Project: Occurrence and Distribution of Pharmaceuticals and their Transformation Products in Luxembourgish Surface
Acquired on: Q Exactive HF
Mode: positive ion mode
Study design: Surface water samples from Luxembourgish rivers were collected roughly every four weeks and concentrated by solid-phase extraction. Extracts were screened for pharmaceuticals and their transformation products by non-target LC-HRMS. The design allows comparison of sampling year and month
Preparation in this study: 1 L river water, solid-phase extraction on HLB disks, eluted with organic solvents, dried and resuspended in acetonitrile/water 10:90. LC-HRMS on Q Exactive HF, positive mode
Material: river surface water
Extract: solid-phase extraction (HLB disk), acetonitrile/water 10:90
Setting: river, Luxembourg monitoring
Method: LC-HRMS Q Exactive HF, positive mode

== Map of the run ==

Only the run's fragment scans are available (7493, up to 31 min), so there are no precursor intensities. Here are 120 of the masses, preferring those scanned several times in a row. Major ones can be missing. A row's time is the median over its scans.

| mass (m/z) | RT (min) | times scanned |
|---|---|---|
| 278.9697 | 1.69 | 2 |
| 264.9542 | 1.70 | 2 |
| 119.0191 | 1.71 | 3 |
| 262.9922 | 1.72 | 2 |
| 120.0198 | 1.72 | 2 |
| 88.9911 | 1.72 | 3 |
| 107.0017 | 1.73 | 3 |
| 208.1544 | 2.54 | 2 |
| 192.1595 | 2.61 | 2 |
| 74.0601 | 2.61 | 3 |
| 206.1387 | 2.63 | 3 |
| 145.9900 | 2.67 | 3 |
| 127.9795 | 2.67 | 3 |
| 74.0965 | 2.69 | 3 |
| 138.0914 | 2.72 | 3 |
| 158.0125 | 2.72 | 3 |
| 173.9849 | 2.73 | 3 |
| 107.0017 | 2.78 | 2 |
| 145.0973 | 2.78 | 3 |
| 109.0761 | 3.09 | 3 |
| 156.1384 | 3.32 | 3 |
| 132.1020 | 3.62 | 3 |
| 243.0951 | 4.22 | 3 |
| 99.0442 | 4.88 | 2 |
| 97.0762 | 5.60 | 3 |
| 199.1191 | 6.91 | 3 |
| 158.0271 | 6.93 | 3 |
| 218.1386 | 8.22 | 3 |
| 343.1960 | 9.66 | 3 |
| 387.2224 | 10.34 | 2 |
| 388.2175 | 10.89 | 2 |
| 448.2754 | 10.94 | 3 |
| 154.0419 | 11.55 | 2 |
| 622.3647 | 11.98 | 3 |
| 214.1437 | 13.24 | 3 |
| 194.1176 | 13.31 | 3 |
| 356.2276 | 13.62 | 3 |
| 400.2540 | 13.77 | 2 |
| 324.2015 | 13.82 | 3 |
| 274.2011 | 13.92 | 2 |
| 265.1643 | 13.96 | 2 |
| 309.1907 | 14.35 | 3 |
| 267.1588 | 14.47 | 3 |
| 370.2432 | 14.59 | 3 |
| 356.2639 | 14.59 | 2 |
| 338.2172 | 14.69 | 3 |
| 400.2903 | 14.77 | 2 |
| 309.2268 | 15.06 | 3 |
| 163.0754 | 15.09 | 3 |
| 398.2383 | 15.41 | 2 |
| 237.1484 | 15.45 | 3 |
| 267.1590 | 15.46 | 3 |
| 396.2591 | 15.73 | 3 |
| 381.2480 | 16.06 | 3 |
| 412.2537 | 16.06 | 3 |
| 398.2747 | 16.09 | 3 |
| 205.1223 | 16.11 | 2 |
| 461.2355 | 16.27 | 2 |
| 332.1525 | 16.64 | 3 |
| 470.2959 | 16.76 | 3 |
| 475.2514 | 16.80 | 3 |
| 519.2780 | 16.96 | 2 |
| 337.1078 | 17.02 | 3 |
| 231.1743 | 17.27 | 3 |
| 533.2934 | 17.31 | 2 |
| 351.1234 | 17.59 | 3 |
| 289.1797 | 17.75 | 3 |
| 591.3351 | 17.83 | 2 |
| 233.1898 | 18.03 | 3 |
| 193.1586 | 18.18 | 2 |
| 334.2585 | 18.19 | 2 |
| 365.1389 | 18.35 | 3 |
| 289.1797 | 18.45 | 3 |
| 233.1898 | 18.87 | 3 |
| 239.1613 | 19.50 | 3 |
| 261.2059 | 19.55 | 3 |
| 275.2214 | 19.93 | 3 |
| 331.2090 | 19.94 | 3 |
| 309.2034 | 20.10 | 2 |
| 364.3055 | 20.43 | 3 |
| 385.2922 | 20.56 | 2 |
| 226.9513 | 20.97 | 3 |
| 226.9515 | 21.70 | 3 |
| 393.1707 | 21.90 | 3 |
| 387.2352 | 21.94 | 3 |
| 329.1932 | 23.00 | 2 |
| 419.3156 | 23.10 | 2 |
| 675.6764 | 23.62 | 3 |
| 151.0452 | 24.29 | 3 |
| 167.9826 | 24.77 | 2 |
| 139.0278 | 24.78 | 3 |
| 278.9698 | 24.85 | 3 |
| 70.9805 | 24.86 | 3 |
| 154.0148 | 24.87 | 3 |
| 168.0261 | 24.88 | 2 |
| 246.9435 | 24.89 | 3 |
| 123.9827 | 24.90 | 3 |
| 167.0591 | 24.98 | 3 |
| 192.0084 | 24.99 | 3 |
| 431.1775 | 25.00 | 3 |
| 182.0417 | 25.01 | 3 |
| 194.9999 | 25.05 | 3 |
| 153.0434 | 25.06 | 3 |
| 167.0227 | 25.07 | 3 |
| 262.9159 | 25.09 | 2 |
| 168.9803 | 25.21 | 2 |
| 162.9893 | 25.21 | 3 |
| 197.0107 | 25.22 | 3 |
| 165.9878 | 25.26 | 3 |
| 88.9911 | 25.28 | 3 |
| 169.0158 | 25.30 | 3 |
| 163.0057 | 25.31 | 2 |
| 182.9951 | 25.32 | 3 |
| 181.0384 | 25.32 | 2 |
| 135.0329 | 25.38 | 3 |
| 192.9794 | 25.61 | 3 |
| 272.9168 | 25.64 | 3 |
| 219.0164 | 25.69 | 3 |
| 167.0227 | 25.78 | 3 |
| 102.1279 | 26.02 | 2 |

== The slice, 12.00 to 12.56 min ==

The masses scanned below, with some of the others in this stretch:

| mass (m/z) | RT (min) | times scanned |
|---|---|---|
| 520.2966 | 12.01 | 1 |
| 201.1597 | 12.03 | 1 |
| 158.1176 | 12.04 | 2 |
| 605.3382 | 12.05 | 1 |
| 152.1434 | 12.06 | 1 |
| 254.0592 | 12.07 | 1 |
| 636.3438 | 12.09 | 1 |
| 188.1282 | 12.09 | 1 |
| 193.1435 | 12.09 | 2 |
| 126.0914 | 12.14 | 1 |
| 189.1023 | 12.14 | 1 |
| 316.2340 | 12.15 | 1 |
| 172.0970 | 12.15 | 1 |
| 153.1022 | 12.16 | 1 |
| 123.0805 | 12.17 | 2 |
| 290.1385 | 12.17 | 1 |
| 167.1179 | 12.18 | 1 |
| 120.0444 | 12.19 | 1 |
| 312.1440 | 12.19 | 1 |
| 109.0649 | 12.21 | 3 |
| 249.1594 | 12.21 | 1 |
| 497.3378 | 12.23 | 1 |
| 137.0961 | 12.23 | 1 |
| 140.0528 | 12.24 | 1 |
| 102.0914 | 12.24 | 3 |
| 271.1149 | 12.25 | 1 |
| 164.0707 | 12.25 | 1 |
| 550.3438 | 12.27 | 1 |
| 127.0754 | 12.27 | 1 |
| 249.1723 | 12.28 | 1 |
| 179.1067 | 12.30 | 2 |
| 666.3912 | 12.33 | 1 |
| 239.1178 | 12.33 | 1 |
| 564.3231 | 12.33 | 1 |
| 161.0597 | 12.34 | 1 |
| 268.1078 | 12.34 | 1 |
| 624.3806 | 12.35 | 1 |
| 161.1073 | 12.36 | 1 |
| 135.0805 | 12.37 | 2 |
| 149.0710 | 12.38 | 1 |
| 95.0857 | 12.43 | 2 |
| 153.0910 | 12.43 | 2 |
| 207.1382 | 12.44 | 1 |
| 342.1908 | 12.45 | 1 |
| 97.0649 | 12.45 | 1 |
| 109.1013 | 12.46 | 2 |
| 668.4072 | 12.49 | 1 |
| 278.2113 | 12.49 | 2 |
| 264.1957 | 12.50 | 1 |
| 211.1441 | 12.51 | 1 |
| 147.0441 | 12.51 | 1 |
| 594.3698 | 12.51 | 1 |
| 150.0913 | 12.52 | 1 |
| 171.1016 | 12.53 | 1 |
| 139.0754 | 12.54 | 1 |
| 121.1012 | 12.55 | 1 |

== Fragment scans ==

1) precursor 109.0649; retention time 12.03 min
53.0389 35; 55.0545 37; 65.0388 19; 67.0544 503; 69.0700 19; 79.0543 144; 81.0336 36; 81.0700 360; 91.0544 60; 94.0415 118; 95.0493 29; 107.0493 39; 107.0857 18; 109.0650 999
The ion is C7H9O+. Confidence 1.00.
Peaks: 53.0389: C4H5+ loss of C3H4O | 55.0545: C4H7+ loss of C3H2O | 67.0544: C5H7+ loss of C2H2O | 79.0543: C6H7+ loss of CH2O | 81.0336: C5H5O+ loss of C2H4 | 81.0700: C6H9+ loss of CO | 91.0544: C7H7+ loss of H2O | 94.0415: C6H6O+• | 95.0493: C6H7O+ loss of CH2 | 109.0650: precursor

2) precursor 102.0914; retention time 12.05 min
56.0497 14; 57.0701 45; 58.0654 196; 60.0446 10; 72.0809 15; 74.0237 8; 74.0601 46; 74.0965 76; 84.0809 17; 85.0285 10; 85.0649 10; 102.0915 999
The ion is C5H12NO+. Confidence 1.00.
Peaks: 56.0497: C3H6N+ loss of C2H6O | 57.0701: C4H9+ loss of CH3NO | 58.0654: C3H8N+ loss of C2H4O | 60.0446: C2H6NO+ loss of C3H6 | 72.0809: C4H10N+ loss of CH2O | 74.0601: C3H8NO+ loss of C2H4 | 74.0965: C4H12N+ loss of CO | 84.0809: C5H10N+ loss of H2O | 85.0649: C5H9O+ loss of NH3 | 102.0915: precursor

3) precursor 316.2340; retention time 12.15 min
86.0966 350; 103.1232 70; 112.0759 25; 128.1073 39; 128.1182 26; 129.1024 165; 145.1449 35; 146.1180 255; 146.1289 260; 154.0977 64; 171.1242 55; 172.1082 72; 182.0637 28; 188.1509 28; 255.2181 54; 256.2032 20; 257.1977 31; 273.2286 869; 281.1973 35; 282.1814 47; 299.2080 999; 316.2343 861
Tentative composition C14H30N5O3+. Confidence 0.88.
Peaks: 86.0966: C5H12N+ | 103.1232: C5H15N2+ | 129.1024: C6H13N2O+ | 146.1180: C7H16NO2+ | 146.1289: C6H16N3O+ | 154.0977: C7H12N3O+ | 171.1242: C7H15N4O+ | 172.1082: C7H14N3O2+ | 255.2181: C13H27N4O+ loss of CH3NO2 | 273.2286: C13H29N4O2+ loss of HNCO | 299.2080: C14H27N4O3+ loss of NH3 | 316.2343: precursor

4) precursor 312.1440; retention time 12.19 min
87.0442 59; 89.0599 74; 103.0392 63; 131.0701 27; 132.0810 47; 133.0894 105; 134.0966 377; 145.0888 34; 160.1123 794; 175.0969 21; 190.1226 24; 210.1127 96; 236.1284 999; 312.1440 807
The ion is C15H22NO6+. Confidence 1.00. Likely class: Benzene and substituted derivatives.
Peaks: 87.0442: C4H7O2+ | 89.0599: C4H9O2+ | 103.0392: C4H7O3+ | 132.0810: C9H10N+ | 133.0894: C9H11N+• | 134.0966: C9H12N+ | 160.1123: C11H14N+ | 210.1127: C11H16NO3+ | 236.1284: C13H18NO3+ loss of C2H4O3 | 312.1440: precursor

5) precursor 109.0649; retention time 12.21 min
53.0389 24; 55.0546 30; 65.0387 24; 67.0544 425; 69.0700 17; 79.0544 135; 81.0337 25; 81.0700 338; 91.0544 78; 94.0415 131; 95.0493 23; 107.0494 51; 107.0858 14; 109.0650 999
The ion is C7H9O+. Confidence 1.00.
Peaks: 53.0389: C4H5+ loss of C3H4O | 55.0546: C4H7+ loss of C3H2O | 65.0387: C5H5+ loss of C2H4O | 67.0544: C5H7+ loss of C2H2O | 79.0544: C6H7+ loss of CH2O | 81.0337: C5H5O+ loss of C2H4 | 81.0700: C6H9+ loss of CO | 91.0544: C7H7+ loss of H2O | 94.0415: C6H6O+• | 95.0493: C6H7O+ loss of CH2 | 109.0650: precursor

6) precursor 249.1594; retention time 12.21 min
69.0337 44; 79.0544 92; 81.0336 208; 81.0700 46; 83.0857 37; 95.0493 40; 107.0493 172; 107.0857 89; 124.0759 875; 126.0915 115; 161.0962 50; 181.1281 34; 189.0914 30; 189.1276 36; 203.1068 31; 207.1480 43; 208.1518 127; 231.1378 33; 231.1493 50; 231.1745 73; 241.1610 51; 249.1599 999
Tentative composition C14H21N2O2+. Confidence 0.60.
Peaks: 69.0337: C4H5O+ | 79.0544: C6H7+ | 81.0336: C5H5O+ | 81.0700: C6H9+ | 83.0857: C6H11+ | 95.0493: C6H7O+ | 107.0493: C7H7O+ | 107.0857: C8H11+ | 124.0759: C7H10NO+ | 126.0915: C7H12NO+ | 161.0962: C11H13O+ loss of C3H8N2O | 189.1276: C13H17O+ loss of CH4N2O | 231.1493: C14H19N2O+ loss of H2O | 249.1599: precursor

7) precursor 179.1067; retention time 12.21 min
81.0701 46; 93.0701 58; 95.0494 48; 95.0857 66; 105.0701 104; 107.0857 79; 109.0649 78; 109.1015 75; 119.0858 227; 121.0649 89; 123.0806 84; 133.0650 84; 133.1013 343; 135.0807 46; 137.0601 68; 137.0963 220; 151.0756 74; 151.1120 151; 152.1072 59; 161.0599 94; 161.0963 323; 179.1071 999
The ion is C11H15O2+. Confidence 1.00.
Peaks: 81.0701: C6H9+ loss of C5H6O2 | 93.0701: C7H9+ loss of C4H6O2 | 95.0494: C6H7O+ loss of C5H8O | 95.0857: C7H11+ loss of C4H4O2 | 105.0701: C8H9+ loss of C3H6O2 | 107.0857: C8H11+ loss of C3H4O2 | 109.0649: C7H9O+ loss of C4H6O | 109.1015: C8H13+ loss of C3H2O2 | 119.0858: C9H11+ loss of C2H4O2 | 121.0649: C8H9O+ loss of C3H6O | 123.0806: C8H11O+ loss of C3H4O | 133.0650: C9H9O+ loss of C2H6O | 133.1013: C10H13+ loss of CH2O2 | 135.0807: C9H11O+ loss of C2H4O | 137.0601: C8H9O2+ loss of C3H6 | 137.0963: C9H13O+ loss of C2H2O | 151.0756: C9H11O2+ loss of C2H4 | 151.1120: C10H15O+ loss of CO | 161.0963: C11H13O+ loss of H2O | 179.1071: precursor

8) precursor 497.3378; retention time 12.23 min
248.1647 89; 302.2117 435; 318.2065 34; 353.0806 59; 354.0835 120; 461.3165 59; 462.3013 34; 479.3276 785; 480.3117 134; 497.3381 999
The ion is C30H45N2O4+. Confidence 0.97.
Peaks: 248.1647: C15H22NO2+ | 302.2117: C19H28NO2+ | 318.2065: C19H28NO3+ | 461.3165: C30H41N2O2+ loss of 2 H2O | 462.3013: C30H40NO3+ loss of H2O + NH3 | 479.3276: C30H43N2O3+ loss of H2O | 480.3117: C30H42NO4+ loss of NH3 | 497.3381: precursor

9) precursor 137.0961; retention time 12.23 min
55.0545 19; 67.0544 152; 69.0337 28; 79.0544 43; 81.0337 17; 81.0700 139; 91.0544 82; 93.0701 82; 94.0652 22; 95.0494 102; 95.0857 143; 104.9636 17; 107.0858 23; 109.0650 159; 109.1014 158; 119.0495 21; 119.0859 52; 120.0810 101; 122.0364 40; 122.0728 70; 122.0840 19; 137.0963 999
The ion is best explained as C9H13O+.
Peaks: 55.0545: C4H7+ loss of C5H6O | 67.0544: C5H7+ loss of C4H6O | 69.0337: C4H5O+ loss of C5H8 | 79.0544: C6H7+ loss of C3H6O | 81.0337: C5H5O+ loss of C4H8 | 81.0700: C6H9+ loss of C3H4O | 91.0544: C7H7+ loss of C2H6O | 93.0701: C7H9+ loss of C2H4O | 95.0494: C6H7O+ loss of C3H6 | 95.0857: C7H11+ loss of C2H2O | 107.0858: C8H11+ loss of CH2O | 109.0650: C7H9O+ loss of C2H4 | 109.1014: C8H13+ loss of CO | 119.0859: C9H11+ loss of H2O | 122.0728: C8H10O+• | 137.0963: precursor

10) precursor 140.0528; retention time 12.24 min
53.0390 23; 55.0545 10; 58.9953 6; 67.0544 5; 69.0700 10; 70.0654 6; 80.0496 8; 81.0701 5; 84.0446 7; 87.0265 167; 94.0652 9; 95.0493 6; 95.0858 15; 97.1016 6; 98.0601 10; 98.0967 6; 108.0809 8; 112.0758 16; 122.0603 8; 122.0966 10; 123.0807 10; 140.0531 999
The ion is C7H10NS+. Confidence 0.97.
Peaks: 53.0390: C4H5+ loss of C3H5NS | 55.0545: C4H7+ loss of C3H3NS | 69.0700: C5H9+ loss of C2HNS | 80.0496: C5H6N+ loss of C2H4S | 87.0265: C4H7S+ loss of C3H3N | 94.0652: C6H8N+ loss of CH2S | 108.0809: C7H10N+ loss of S | 140.0531: precursor

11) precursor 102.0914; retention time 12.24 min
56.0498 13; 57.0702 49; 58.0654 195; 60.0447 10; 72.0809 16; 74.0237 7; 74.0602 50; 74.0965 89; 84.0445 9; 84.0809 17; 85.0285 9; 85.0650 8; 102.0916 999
The ion is C5H12NO+. Confidence 1.00.
Peaks: 56.0498: C3H6N+ loss of C2H6O | 57.0702: C4H9+ loss of CH3NO | 58.0654: C3H8N+ loss of C2H4O | 60.0447: C2H6NO+ loss of C3H6 | 72.0809: C4H10N+ loss of CH2O | 74.0602: C3H8NO+ loss of C2H4 | 74.0965: C4H12N+ loss of CO | 84.0809: C5H10N+ loss of H2O | 85.0650: C5H9O+ loss of NH3 | 102.0916: precursor

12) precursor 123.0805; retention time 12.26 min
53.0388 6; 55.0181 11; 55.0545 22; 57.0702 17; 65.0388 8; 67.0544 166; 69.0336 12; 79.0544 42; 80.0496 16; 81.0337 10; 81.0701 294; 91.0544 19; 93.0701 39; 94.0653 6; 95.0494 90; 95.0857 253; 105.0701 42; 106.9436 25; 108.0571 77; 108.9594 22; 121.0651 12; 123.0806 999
C8H11O+; most likely C8H10O as [M+H]+. No structure assigned. Confidence 0.97. Likely class: Phenols.
Candidates for C8H10O [M+H]+, with the chance of each: 3,4-Xylenol, Cc1ccc(O)cc1C (0.06) | 2-Methylbenzyl alcohol, Cc1ccccc1CO (0.04) | 2,4-dimethylphenol, Cc1ccc(O)c(C)c1 (0.04) | 4-Ethylphenol, CCc1ccc(O)cc1 (0.04) | 2,6-Xylenol, Cc1cccc(C)c1O (0.04) | none of these (0.78)
Peaks: 55.0545: C4H7+ loss of C4H4O | 57.0702: C4H9+ loss of C4H2O | 67.0544: C5H7+ loss of C3H4O | 79.0544: C6H7+ loss of C2H4O | 81.0701: C6H9+ loss of C2H2O | 91.0544: C7H7+ loss of CH4O | 93.0701: C7H9+ loss of CH2O | 95.0494: C6H7O+ loss of C2H4 | 95.0857: C7H11+ loss of CO | 105.0701: C8H9+ loss of H2O | 108.0571: C7H8O+• | 123.0806: precursor

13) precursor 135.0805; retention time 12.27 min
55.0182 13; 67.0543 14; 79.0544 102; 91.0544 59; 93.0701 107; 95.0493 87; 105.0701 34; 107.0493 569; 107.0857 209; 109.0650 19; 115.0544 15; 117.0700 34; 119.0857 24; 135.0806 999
The ion is C9H11O+. Confidence 1.00. Likely class: Phenol ethers.
Peaks: 79.0544: C6H7+ loss of C3H4O | 91.0544: C7H7+ loss of C2H4O | 93.0701: C7H9+ loss of C2H2O | 95.0493: C6H7O+ loss of C3H4 | 105.0701: C8H9+ loss of CH2O | 107.0493: C7H7O+ loss of C2H4 | 107.0857: C8H11+ loss of CO | 117.0700: C9H9+ loss of H2O | 135.0806: precursor

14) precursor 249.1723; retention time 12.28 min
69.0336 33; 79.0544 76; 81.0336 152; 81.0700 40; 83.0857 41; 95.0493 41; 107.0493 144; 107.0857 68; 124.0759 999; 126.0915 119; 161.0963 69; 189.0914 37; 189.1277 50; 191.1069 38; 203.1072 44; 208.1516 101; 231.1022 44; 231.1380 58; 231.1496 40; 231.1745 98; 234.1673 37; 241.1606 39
By mass alone: 126.0915 C7H12NO+, 124.0759 C7H10NO+.

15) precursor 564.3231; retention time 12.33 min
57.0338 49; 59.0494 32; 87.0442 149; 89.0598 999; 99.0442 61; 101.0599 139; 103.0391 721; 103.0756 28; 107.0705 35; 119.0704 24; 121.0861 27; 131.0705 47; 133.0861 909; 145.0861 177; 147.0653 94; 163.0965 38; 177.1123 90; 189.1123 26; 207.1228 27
C23H50NO14+; most likely C23H46O14 as [M+NH4]+. No structure assigned. Confidence 0.99. Likely class: Glycerolipids.
Peaks: 57.0338: C3H5O+ | 87.0442: C4H7O2+ | 89.0598: C4H9O2+ | 99.0442: C5H7O2+ | 101.0599: C5H9O2+ | 103.0391: C4H7O3+ | 131.0705: C6H11O3+ | 133.0861: C6H13O3+ | 145.0861: C7H13O3+ | 147.0653: C6H11O4+ | 177.1123: C8H17O4+

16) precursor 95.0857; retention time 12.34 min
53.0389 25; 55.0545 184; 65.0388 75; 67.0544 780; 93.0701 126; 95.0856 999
The ion is C7H11+. Confidence 1.00.
Peaks: 55.0545: C4H7+ loss of C3H4 | 65.0388: C5H5+ loss of C2H6 | 67.0544: C5H7+ loss of C2H4 | 95.0856: precursor

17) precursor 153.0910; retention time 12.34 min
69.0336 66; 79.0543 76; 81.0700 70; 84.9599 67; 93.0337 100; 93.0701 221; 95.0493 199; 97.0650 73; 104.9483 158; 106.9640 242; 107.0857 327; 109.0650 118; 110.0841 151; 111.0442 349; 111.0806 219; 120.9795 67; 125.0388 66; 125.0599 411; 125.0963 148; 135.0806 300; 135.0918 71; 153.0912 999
The ion is C9H13O2+. Confidence 1.00.
Peaks: 69.0336: C4H5O+ loss of C5H8O | 79.0543: C6H7+ loss of C3H6O2 | 81.0700: C6H9+ loss of C3H4O2 | 93.0337: C6H5O+ loss of C3H8O | 93.0701: C7H9+ loss of C2H4O2 | 95.0493: C6H7O+ loss of C3H6O | 97.0650: C6H9O+ loss of C3H4O | 107.0857: C8H11+ loss of CH2O2 | 109.0650: C7H9O+ loss of C2H4O | 111.0442: C6H7O2+ loss of C3H6 | 111.0806: C7H11O+ loss of C2H2O | 125.0599: C7H9O2+ loss of C2H4 | 125.0963: C8H13O+ loss of CO | 135.0806: C9H11O+ loss of H2O | 153.0912: precursor

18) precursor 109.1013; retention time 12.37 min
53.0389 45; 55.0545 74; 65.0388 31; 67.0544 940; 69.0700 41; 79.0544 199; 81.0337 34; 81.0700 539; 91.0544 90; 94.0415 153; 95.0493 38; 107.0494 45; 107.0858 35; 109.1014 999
The ion is C8H13+. Confidence 1.00.
Peaks: 53.0389: C4H5+ loss of C4H8 | 55.0545: C4H7+ loss of C4H6 | 67.0544: C5H7+ loss of C3H6 | 69.0700: C5H9+ loss of C3H4 | 79.0544: C6H7+ loss of C2H6 | 81.0700: C6H9+ loss of C2H4 | 109.1014: precursor

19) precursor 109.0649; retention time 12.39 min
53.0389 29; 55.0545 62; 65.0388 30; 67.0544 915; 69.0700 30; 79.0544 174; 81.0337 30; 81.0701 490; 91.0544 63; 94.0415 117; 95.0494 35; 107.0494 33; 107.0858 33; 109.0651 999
The ion is C7H9O+. Confidence 1.00.
Peaks: 55.0545: C4H7+ loss of C3H2O | 67.0544: C5H7+ loss of C2H2O | 79.0544: C6H7+ loss of CH2O | 81.0701: C6H9+ loss of CO | 91.0544: C7H7+ loss of H2O | 94.0415: C6H6O+• | 109.0651: precursor

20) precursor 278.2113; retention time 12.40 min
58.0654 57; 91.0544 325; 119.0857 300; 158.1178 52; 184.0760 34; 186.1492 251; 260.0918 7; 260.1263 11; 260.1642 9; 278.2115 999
The ion is C17H28NO2+. Confidence 0.99.
Candidates for C17H28NO2 [M]+, with the chance of each: C[N+](C)(CCCCCCCC(=O)O)Cc1ccccc1 (in silico) (0.17) | none of these (0.83)
Peaks: 58.0654: C3H8N+ | 91.0544: C7H7+ | 119.0857: C9H11+ | 158.1178: C8H16NO2+ | 186.1492: C10H20NO2+ loss of C7H8 | 278.2115: precursor

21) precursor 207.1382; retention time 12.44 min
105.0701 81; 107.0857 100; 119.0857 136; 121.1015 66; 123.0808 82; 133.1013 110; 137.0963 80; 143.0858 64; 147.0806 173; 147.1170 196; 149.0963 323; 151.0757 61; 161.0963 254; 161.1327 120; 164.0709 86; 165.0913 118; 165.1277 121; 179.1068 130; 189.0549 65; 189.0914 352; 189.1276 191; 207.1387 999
The ion is C13H19O2+. Confidence 1.00.
Peaks: 105.0701: C8H9+ | 107.0857: C8H11+ | 119.0857: C9H11+ loss of C4H8O2 | 121.1015: C9H13+ loss of C4H6O2 | 123.0808: C8H11O+ loss of C5H8O | 133.1013: C10H13+ loss of C3H6O2 | 137.0963: C9H13O+ loss of C4H6O | 143.0858: C11H11+ | 147.0806: C10H11O+ loss of C3H8O | 147.1170: C11H15+ loss of C2H4O2 | 149.0963: C10H13O+ loss of C3H6O | 151.0757: C9H11O2+ loss of C4H8 | 161.0963: C11H13O+ loss of C2H6O | 161.1327: C12H17+ loss of CH2O2 | 165.0913: C10H13O2+ loss of C3H6 | 165.1277: C11H17O+ loss of C2H2O | 179.1068: C11H15O2+ loss of C2H4 | 189.1276: C13H17O+ loss of H2O | 207.1387: precursor

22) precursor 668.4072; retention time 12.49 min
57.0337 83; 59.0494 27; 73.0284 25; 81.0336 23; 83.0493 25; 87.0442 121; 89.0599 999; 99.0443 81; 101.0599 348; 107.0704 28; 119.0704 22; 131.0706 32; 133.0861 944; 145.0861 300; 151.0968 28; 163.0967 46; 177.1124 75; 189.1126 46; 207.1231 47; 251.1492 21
C28H62NO16+; most likely C28H58O16 as [M+NH4]+. No structure assigned. Confidence 0.96.
Peaks: 57.0337: C3H5O+ | 87.0442: C4H7O2+ | 89.0599: C4H9O2+ | 99.0443: C5H7O2+ | 101.0599: C5H9O2+ | 133.0861: C6H13O3+ | 145.0861: C7H13O3+ | 163.0967: C7H15O4+ | 177.1124: C8H17O4+ | 189.1126: C9H17O4+ | 207.1231: C9H19O5+

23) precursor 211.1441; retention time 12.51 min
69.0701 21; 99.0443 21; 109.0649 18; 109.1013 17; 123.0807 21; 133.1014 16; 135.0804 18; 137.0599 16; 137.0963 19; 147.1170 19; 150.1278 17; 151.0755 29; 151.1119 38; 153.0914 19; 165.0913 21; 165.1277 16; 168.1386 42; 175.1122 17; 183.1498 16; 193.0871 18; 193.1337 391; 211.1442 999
C11H19N2O2+; most likely C11H18N2O2 as [M+H]+. No structure assigned. Confidence 0.85.
Candidates for C11H18N2O2 [M+H]+, with the chance of each: Cyclo(proline-leucine), CC(C)CC1NC(=O)C2CCCN2C1=O (0.16) | 6a-methyl-4-pentyl-3a,4-dihydro-3H-furo[3,4-c]pyrazol-6-one, CCCCCC1OC(=O)C2(C)N=NCC12 (0.05) | none of these (0.79)
Peaks: 69.0701: C5H9+ | 99.0443: C5H7O2+ | 109.0649: C7H9O+ | 109.1013: C8H13+ | 123.0807: C8H11O+ loss of C3H8N2O | 133.1014: C10H13+ loss of CH6N2O2 | 135.0804: C9H11O+ loss of C2H8N2O | 137.0599: C8H9O2+ loss of C3H10N2 | 137.0963: C9H13O+ loss of C2H6N2O | 150.1278: C10H16N+ loss of CH3NO2 | 151.0755: C9H11O2+ loss of C2H8N2 | 151.1119: C10H15O+ loss of CH4N2O | 153.0914: C9H13O2+ loss of C2H6N2 | 165.0913: C10H13O2+ loss of CH6N2 | 168.1386: C10H18NO+ loss of HNCO | 193.1337: C11H17N2O+ loss of H2O | 211.1442: precursor

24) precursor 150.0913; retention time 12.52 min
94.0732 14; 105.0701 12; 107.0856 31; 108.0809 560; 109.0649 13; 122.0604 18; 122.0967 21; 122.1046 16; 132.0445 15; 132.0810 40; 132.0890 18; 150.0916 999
The ion is C9H12NO+. Confidence 0.99.
Peaks: 107.0856: C8H11+ loss of HNCO | 108.0809: C7H10N+ loss of C2H2O | 132.0810: C9H10N+ loss of H2O | 150.0916: precursor

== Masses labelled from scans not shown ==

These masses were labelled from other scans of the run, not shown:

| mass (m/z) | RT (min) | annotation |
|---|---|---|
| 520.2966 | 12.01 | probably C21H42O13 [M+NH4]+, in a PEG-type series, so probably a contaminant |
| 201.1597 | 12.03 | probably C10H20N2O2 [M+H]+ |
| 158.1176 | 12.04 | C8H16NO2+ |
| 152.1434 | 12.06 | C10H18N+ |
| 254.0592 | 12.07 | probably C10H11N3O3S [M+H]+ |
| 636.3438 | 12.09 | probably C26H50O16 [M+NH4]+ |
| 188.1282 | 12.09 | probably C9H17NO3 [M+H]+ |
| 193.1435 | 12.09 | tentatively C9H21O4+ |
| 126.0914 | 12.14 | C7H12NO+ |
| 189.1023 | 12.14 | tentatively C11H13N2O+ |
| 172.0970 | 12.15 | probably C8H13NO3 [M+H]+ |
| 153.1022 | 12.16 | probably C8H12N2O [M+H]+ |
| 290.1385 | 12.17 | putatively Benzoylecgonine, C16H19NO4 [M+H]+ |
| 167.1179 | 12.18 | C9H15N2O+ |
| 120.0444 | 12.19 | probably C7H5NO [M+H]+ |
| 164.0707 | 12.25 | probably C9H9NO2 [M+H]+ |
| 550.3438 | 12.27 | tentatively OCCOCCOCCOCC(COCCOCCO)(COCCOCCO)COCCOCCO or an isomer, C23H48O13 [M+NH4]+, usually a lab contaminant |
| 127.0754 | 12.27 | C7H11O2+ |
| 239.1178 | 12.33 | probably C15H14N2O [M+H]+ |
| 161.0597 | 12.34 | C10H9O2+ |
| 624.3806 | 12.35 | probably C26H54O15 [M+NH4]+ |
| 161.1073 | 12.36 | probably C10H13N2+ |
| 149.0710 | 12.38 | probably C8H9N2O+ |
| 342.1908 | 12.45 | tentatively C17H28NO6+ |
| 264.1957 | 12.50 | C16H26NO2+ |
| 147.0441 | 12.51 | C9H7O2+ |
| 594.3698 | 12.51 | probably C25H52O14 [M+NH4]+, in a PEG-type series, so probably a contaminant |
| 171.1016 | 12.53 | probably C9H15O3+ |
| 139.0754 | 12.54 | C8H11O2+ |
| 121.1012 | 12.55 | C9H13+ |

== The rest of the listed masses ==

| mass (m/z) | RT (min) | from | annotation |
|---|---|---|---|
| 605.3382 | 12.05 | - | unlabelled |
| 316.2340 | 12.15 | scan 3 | tentatively C14H30N5O3+ |
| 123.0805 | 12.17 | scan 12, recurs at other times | probably C8H10O [M+H]+ (perhaps background, or a peak's tail) |
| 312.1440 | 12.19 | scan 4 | C15H22NO6+ |
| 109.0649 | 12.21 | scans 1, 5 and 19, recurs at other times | C7H9O+ (perhaps background, or a peak's tail) |
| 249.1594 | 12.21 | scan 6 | tentatively C14H21N2O2+ |
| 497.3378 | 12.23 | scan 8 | C30H45N2O4+ |
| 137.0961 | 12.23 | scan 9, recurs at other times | C9H13O+ (perhaps background, or a peak's tail) |
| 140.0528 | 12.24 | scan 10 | C7H10NS+ |
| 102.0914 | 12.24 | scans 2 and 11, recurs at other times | C5H12NO+ (perhaps background, or a peak's tail) |
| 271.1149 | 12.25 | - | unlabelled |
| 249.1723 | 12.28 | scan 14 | unlabelled |
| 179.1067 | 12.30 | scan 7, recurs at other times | C11H15O2+ (perhaps background, or a peak's tail) |
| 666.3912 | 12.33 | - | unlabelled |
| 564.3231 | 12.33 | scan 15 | probably C23H46O14 [M+NH4]+, in a PEG-type series, so probably a contaminant |
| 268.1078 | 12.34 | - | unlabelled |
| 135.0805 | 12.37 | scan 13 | C9H11O+ |
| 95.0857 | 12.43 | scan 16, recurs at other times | C7H11+ (perhaps background, or a peak's tail) |
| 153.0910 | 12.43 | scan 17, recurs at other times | C9H13O2+ (perhaps background, or a peak's tail) |
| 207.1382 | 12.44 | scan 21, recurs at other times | C13H19O2+ (perhaps background, or a peak's tail) |
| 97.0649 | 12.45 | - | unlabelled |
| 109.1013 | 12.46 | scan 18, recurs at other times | C8H13+ (perhaps background, or a peak's tail) |
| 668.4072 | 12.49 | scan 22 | probably C28H58O16 [M+NH4]+ |
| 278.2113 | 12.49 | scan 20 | C17H28NO2+ |
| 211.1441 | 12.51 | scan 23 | probably C11H18N2O2 [M+H]+ |
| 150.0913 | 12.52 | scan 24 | C9H12NO+ |